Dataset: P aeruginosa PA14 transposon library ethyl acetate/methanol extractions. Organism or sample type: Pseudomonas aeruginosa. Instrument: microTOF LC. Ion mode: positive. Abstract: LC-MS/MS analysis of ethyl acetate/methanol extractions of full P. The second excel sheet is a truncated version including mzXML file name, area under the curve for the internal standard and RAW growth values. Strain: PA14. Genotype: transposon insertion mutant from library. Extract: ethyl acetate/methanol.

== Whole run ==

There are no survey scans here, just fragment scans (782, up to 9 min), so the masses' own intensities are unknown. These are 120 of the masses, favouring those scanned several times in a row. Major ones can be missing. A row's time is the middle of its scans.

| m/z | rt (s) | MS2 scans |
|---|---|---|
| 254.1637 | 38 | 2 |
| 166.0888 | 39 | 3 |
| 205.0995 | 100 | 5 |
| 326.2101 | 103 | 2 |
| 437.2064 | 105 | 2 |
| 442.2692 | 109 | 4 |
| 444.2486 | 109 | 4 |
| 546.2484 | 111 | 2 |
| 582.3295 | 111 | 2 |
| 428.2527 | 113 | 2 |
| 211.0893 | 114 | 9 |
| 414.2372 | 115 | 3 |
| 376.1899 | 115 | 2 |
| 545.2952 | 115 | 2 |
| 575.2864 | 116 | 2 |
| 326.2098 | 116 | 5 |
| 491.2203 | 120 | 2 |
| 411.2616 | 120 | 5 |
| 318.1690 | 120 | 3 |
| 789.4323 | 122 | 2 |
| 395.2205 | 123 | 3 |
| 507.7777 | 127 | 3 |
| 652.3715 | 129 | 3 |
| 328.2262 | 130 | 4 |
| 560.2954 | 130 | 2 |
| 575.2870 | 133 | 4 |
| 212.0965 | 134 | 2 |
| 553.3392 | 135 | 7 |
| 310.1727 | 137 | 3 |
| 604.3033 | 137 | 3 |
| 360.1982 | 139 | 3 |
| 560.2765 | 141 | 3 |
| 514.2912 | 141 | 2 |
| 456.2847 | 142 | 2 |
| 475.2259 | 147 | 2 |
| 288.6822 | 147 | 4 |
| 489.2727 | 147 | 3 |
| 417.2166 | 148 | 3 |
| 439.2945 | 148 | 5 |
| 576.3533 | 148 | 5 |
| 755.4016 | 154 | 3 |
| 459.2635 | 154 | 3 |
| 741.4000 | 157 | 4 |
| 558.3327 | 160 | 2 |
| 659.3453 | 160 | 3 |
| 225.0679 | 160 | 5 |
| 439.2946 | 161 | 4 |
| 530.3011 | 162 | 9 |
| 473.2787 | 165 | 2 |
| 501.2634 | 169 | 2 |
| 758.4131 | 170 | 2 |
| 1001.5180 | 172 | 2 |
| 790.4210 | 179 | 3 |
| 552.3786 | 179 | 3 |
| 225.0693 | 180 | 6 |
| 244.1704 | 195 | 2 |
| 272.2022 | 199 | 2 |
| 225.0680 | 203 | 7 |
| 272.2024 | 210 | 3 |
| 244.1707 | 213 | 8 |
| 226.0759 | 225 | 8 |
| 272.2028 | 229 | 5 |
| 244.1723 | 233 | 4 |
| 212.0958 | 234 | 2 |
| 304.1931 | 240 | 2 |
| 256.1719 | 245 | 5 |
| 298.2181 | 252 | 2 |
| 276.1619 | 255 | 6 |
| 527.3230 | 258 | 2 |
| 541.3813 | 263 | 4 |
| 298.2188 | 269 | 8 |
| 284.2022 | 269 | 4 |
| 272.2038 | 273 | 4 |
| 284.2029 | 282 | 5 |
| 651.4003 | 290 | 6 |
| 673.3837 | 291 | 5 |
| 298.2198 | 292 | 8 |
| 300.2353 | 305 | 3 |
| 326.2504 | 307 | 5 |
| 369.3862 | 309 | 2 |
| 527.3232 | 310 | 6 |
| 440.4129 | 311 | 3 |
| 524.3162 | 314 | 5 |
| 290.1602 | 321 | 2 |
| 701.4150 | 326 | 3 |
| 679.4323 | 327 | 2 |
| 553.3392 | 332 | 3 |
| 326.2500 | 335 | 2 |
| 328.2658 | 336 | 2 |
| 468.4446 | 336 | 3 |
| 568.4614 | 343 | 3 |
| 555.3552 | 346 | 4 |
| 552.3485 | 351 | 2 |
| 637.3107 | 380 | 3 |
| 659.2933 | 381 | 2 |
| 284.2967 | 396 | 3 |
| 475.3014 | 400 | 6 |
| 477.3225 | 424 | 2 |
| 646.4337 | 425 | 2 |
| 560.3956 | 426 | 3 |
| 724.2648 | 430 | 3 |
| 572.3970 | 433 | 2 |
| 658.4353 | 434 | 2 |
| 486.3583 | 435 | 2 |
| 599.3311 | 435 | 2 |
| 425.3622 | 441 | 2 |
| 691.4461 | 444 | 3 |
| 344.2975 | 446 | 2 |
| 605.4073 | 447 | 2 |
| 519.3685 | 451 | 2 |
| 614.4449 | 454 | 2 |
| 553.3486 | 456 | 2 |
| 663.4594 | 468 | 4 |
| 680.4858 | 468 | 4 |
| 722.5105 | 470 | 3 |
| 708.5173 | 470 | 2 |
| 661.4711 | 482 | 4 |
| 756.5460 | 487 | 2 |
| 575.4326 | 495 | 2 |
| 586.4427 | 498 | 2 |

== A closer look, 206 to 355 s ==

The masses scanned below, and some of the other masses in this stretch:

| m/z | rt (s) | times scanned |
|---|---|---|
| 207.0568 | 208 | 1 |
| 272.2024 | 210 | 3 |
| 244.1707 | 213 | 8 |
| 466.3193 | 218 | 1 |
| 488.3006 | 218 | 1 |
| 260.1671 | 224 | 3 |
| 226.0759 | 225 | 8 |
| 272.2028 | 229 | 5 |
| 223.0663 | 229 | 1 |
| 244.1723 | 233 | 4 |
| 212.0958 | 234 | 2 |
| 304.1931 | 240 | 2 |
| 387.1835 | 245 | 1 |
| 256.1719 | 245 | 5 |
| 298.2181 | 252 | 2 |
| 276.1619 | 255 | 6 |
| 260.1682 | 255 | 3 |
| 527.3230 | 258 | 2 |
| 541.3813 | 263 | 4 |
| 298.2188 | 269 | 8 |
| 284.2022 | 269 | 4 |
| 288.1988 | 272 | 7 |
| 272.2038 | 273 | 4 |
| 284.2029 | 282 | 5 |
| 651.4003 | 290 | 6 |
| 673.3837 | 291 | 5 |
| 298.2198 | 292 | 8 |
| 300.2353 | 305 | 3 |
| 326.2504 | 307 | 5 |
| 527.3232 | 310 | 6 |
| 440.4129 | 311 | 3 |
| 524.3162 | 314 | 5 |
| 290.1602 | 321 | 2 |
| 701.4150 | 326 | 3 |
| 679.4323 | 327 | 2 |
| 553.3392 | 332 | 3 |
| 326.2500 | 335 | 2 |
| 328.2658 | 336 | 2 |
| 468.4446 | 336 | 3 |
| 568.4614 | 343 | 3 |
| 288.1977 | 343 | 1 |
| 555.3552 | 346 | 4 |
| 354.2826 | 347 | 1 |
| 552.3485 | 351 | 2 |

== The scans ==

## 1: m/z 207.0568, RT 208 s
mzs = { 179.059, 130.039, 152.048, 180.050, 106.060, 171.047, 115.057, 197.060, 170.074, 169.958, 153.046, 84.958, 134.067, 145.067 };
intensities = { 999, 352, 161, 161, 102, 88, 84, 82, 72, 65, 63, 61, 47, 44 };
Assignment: Tentative composition C13H7N2O+. Estimated probability 0.89.
Peak assignments: 179.059 C12H7N2+; 152.048 C11H6N+

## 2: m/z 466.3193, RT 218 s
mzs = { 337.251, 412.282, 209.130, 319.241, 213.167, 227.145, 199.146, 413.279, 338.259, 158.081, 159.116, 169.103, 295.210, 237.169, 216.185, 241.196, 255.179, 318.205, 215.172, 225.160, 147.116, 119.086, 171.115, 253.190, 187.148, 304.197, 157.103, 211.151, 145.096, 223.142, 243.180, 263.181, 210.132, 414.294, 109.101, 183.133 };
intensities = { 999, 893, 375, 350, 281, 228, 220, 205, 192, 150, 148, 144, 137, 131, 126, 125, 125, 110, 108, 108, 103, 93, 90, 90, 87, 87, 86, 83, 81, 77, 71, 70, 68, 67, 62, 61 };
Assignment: Tentatively glycocholic acid, CC(CCC(=O)NCC(=O)O)C1CCC2C3C(O)CC4CC(O)CCC4(C)C3CC(O)C12C (C26H43NO6, [M+H]+). Estimated probability 0.53.
Ranked candidates for C26H43NO6 [M+H]+: glycocholic acid, CC(CCC(=O)NCC(=O)O)C1CCC2C3C(O)CC4CC(O)CCC4(C)C3CC(O)C12C 53%; CC(CCC(=O)NCC(=O)O)C1CCC2C3(O)CCC4CC(O)CCC4(C)C3CC(O)C12C 6%; not listed 41%
Peak assignments: 337.251 C24H33O+; 319.241 C24H31+; 318.205 C19H28NO3+; 295.210 C14H31O6+; 241.196 C18H25+; 237.169 C11H25O5+; 227.145 C16H19O+; 209.130 C16H17+; 199.146 C15H19+; 187.148 C14H19+; 171.115 C13H15+; 169.103 C13H13+; 159.116 C12H15+; 158.081 C7H12NO3+; 157.103 C12H13+; 147.116 C11H15+; 119.086 C9H11+; 109.101 C8H13+

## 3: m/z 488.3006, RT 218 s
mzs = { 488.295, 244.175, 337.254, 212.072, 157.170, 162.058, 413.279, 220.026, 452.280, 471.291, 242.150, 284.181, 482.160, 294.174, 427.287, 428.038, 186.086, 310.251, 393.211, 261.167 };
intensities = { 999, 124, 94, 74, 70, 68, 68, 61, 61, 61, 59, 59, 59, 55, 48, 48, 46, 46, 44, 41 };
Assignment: Elutes with scan 2, and together they fit one molecule, C26H43NO6, as [M+H]+ there and [M+Na]+ here. So this ion is probably C26H43NNaO6+.
Peak assignments: 488.295 C26H43NNaO6+ (precursor); 427.287 C25H40NaO4+; 284.181 C13H27NNaO4+; 242.150 C14H21NNaO+; 212.072 C13H10NO2+

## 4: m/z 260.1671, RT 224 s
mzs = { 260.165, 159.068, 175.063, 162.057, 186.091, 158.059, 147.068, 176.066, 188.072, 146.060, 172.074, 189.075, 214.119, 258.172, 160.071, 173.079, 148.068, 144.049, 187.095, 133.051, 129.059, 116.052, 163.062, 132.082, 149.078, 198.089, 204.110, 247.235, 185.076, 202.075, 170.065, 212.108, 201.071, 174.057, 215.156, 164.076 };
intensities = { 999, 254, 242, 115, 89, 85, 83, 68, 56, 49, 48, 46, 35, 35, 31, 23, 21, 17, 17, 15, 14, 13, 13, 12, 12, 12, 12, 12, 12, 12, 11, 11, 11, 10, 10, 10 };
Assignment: Likely calcium adduct ion: CaC15H26N+. Estimated probability 0.70.

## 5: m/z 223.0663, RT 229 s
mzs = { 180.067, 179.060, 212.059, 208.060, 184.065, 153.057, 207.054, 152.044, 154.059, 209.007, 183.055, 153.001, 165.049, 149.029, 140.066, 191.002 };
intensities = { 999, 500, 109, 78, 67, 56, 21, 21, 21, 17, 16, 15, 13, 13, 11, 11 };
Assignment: Likely calcium adduct ion: CaC10H15O3+. Estimated probability 0.88.

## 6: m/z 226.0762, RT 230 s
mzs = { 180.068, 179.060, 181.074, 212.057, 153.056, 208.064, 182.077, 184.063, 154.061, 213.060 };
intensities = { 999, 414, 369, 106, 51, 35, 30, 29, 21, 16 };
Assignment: Likely calcium adduct ion: CaC6H18O6+. This scan alone may not settle the call. Estimated probability 0.52.

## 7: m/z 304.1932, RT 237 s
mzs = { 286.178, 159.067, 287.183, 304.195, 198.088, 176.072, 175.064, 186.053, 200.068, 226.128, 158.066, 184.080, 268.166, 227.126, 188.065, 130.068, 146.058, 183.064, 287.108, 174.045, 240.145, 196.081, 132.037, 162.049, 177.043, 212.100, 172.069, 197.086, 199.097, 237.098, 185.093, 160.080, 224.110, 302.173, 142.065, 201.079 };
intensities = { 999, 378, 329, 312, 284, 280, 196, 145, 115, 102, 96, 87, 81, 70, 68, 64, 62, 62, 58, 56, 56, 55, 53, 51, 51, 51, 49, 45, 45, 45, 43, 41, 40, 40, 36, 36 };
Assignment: Tentative composition C18H26NO3+. Estimated probability 0.61.
Peak assignments: 286.178 C18H24NO2+; 176.072 C10H10NO2+; 146.058 C9H8NO+

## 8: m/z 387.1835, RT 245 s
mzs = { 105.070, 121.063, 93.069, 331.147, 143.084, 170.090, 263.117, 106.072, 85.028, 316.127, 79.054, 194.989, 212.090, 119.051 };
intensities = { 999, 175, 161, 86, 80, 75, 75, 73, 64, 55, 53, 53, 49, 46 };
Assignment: C22H27O6+; most likely C22H26O6 as [M+H]+. No structure assigned. Estimated probability 0.89.
Ranked candidates for C22H26O6 [M+H]+: Cc1ccc(C2OC3COC(c4ccc(C)cc4)OC3C(C(O)CO)O2)cc1 51%; Cc1ccc(C2OCC(C3OC(c4ccc(C)cc4)OC3C(O)CO)O2)cc1 5%; Cc1ccc(C2OCC(C(O)C(O)C3COC(c4ccc(C)cc4)O3)O2)cc1 4%; not listed 40%
Peak assignments: 143.084 C11H11+; 105.070 C8H9+; 93.069 C7H9+; 85.028 C4H5O2+; 79.054 C6H7+

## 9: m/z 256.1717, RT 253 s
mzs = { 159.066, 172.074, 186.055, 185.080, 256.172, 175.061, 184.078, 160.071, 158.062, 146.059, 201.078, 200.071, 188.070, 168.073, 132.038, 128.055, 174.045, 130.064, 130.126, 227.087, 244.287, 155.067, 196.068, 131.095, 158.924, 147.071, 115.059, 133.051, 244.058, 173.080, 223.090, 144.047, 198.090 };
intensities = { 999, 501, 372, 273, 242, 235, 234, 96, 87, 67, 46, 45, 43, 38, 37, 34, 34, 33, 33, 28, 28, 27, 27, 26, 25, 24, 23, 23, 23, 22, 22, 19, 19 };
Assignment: Tentative composition C17H22NO+. This scan alone may not settle the call. Estimated probability 0.72.
Peak assignments: 256.172 C17H22NO+ (precursor); 172.074 C11H10NO+; 146.059 C9H8NO+

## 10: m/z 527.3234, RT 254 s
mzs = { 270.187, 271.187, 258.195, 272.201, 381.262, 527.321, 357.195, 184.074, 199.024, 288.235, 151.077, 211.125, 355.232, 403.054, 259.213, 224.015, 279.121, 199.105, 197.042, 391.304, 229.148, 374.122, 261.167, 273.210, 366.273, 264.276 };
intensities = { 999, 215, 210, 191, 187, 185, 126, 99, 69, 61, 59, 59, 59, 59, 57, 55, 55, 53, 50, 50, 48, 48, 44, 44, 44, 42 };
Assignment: Tentative composition C26H48NaO9+. This scan alone may not settle the call. Some main peaks are unassigned, so the spectrum may be mixed.

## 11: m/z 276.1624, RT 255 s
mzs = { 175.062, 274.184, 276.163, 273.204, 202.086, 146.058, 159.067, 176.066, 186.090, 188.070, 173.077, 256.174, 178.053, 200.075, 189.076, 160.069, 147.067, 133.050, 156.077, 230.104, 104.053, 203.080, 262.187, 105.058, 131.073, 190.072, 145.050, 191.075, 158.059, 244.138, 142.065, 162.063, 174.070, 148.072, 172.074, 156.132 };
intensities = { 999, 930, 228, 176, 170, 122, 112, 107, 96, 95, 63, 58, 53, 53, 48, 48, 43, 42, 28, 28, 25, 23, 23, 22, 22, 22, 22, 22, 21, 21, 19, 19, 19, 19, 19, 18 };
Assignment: C16H22NO3+; most likely C16H21NO3 as [M+H]+. No structure assigned. This scan alone may not settle the call. Estimated probability 0.77.
Ranked candidates: 2-heptyl-1,3-dihydroxyquinolin-4-one, CCCCCCCc1c(O)c(=O)c2ccccc2n1O as [M+H]+ 11%; 1-hydroxy-2-(7-hydroxyheptyl)quinolin-1-ium-4-ol, OCCCCCCCc1cc(O)c2ccccc2[n+]1O as [M+H]+ 9%; 3-hydroxy-2-(7-hydroxyheptyl)-1H-quinolin-4-one, OCCCCCCCc1nc2ccccc2c(O)c1O as [M+H]+ (in silico) 9%; not listed 71%
Peak assignments: 202.086 C12H12NO2+; 188.070 C11H10NO2+; 186.090 C12H12NO+; 146.058 C9H8NO+

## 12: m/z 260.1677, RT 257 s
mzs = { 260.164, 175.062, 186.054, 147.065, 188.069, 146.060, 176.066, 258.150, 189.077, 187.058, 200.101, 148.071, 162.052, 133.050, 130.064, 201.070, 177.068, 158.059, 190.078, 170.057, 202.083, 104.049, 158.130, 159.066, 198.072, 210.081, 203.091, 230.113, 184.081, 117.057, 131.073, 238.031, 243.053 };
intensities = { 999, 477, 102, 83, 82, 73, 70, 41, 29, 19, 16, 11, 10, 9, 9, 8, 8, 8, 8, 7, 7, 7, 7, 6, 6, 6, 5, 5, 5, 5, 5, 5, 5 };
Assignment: C16H22NO2+; most likely C16H21NO2 as [M+H]+. No structure assigned. Estimated probability 0.78.
Ranked candidates for C16H21NO2 [M+H]+: 2-heptyl-3-hydroxy-4(1H)-Quinolone, CCCCCCCc1nc2ccccc2c(O)c1O 39%; not listed 61%
Peak assignments: 260.164 C16H22NO2+ (precursor); 188.069 C11H10NO2+; 146.060 C9H8NO+

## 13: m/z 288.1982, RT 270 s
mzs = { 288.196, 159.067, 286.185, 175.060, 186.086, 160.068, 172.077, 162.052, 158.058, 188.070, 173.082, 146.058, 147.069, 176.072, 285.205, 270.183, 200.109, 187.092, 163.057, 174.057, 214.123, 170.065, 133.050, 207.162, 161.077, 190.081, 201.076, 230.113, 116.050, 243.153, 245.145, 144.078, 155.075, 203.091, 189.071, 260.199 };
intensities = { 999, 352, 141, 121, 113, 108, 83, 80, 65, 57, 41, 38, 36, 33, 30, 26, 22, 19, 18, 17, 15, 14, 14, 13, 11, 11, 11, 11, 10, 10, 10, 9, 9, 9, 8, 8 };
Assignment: Composition C18H26NO2+; not identified further.

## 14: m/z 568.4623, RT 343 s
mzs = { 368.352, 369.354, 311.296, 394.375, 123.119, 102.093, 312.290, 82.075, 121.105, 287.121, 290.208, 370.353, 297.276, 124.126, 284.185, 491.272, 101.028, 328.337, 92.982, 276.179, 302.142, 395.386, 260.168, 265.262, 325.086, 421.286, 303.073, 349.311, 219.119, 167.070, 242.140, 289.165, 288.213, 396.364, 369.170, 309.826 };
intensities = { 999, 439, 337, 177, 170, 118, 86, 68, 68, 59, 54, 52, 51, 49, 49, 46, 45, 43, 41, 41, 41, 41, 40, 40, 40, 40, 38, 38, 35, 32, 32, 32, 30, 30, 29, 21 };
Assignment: C33H62NO6+; most likely C33H61NO6 as [M+H]+. No structure assigned. Estimated probability 0.84.
Ranked candidates for C33H61NO6 [M+H]+: CCCCCCCCCCCCCCCCCC(=O)OCCN1C(C)(C)CC(OC(=O)CCC(=O)O)CC1(C)C (in silico) 22%; not listed 78%
Peak assignments: 395.386 C26H51O2+; 368.352 C23H46NO2+; 312.290 C19H38NO2+; 311.296 C20H39O2+; 297.276 C19H37O2+; 284.185 C15H26NO4+; 276.179 C13H26NO5+; 102.093 C5H12NO+

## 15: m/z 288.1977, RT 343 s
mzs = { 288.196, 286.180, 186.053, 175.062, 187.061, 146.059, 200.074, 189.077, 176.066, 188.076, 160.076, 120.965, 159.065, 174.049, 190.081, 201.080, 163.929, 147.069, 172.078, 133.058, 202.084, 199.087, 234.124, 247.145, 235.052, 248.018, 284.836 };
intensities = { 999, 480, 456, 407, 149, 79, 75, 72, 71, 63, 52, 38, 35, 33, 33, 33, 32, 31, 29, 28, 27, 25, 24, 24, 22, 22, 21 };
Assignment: Composition C18H26NO2+; not identified further.

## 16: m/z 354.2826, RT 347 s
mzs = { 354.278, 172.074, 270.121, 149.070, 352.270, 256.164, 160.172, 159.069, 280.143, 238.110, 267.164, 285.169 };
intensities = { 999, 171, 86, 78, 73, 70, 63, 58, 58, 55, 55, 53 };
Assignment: Tentative composition C24H36NO+. This scan alone may not settle the call.

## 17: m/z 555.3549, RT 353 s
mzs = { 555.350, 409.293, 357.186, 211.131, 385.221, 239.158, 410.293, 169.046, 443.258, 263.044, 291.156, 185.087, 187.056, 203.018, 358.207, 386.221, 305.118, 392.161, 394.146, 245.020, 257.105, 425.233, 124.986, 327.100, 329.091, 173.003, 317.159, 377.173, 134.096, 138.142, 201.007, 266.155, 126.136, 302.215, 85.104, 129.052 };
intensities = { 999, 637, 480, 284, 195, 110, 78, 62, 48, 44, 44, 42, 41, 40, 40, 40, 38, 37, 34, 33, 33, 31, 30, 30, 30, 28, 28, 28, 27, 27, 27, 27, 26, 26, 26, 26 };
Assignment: Tentatively CCCCCCCCCC(CC(=O)O)OC(=O)CC(CCCCCCC)OC1OC(C)C(O)C(O)C1O or a related isomer (C28H52O9, [M+Na]+). Estimated probability 0.51.
Ranked candidates for C28H52O9 [M+Na]+: CCCCCCCCCC(CC(=O)O)OC(=O)CC(CCCCCCC)OC1OC(C)C(O)C(O)C1O 41%; CCCCCCCCCC(CC(=O)OC(CCCCCCC)CC(=O)O)OC1OC(C)C(O)C(O)C1O 14%; not listed 45%
Peak assignments: 555.350 C28H52NaO9+ (precursor); 443.258 C21H40NaO8+; 409.293 C22H42NaO5+; 357.186 C16H30NaO7+; 257.105 C12H17O6+; 169.046 C6H10NaO4+; 129.052 C4H10NaO3+

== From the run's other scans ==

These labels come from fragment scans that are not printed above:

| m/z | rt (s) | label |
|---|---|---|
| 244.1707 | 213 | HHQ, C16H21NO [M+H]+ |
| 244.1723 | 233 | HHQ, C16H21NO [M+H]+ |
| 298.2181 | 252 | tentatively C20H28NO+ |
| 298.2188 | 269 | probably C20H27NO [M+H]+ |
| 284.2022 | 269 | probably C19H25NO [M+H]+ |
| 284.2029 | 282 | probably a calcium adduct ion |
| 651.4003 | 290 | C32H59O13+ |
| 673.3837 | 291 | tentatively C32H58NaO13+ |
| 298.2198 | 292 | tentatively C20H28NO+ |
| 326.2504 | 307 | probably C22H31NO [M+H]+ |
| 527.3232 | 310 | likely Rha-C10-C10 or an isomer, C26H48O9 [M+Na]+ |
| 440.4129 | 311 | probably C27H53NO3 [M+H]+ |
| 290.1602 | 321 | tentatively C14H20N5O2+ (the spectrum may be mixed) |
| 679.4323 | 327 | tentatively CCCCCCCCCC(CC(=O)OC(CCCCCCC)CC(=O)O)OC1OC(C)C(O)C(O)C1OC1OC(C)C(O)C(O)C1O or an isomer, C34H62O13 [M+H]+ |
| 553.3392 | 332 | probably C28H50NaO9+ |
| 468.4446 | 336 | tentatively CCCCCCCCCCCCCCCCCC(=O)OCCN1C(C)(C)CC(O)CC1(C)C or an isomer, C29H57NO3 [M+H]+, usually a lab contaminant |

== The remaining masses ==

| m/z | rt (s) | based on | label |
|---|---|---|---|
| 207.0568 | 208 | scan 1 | tentatively C13H7N2O+ |
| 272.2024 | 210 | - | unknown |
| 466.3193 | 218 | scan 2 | tentatively glycocholic acid, C26H43NO6 [M+H]+ |
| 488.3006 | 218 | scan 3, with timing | probably [M+Na]+ of the molecule that gives 466.3193 (tentatively glycocholic acid) |
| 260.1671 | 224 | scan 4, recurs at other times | probably a calcium adduct ion (perhaps background, or a peak's tail) |
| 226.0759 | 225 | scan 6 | probably a calcium adduct ion |
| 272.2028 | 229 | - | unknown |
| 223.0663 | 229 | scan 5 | probably a calcium adduct ion |
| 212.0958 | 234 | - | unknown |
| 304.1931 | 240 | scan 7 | tentatively C18H26NO3+ |
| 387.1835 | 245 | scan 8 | probably C22H26O6 [M+H]+ |
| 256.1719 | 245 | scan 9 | tentatively C17H22NO+ |
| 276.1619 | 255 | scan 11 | probably C16H21NO3 [M+H]+ |
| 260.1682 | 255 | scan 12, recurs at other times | probably C16H21NO2 [M+H]+ (perhaps background, or a peak's tail) |
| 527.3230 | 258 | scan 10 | tentatively C26H48NaO9+ (the spectrum may be mixed) |
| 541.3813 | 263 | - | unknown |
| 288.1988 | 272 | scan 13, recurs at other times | probably C18H26NO2+ (perhaps background, or a peak's tail) |
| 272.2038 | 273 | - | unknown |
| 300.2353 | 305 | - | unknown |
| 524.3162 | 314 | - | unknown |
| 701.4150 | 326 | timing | probably [M+Na]+ of the molecule that gives 679.4323 (C34H62O13) |
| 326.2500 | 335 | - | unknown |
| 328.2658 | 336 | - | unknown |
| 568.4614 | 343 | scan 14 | probably C33H61NO6 [M+H]+ |
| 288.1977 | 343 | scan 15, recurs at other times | probably C18H26NO2+ (perhaps background, or a peak's tail) |
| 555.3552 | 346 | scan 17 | tentatively CCCCCCCCCC(CC(=O)O)OC(=O)CC(CCCCCCC)OC1OC(C)C(O)C(O)C1O or an isomer, C28H52O9 [M+Na]+ |
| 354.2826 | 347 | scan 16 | tentatively C24H36NO+ |
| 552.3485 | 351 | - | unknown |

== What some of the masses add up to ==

- At 218 s, 2 masses probably come from one molecule, tentatively glycocholic acid (C26H43NO6): 466.3193 [M+H]+ and 488.3006 [M+Na]+.
- At 327 s, 2 masses probably come from one molecule, tentatively CCCCCCCCCC(CC(=O)OC(CCCCCCC)CC(=O)O)OC1OC(C)C(O)C(O)C1OC1OC(C)C(O)C(O)C1O or an isomer (C34H62O13): 679.4323 [M+H]+ and 701.4150 [M+Na]+.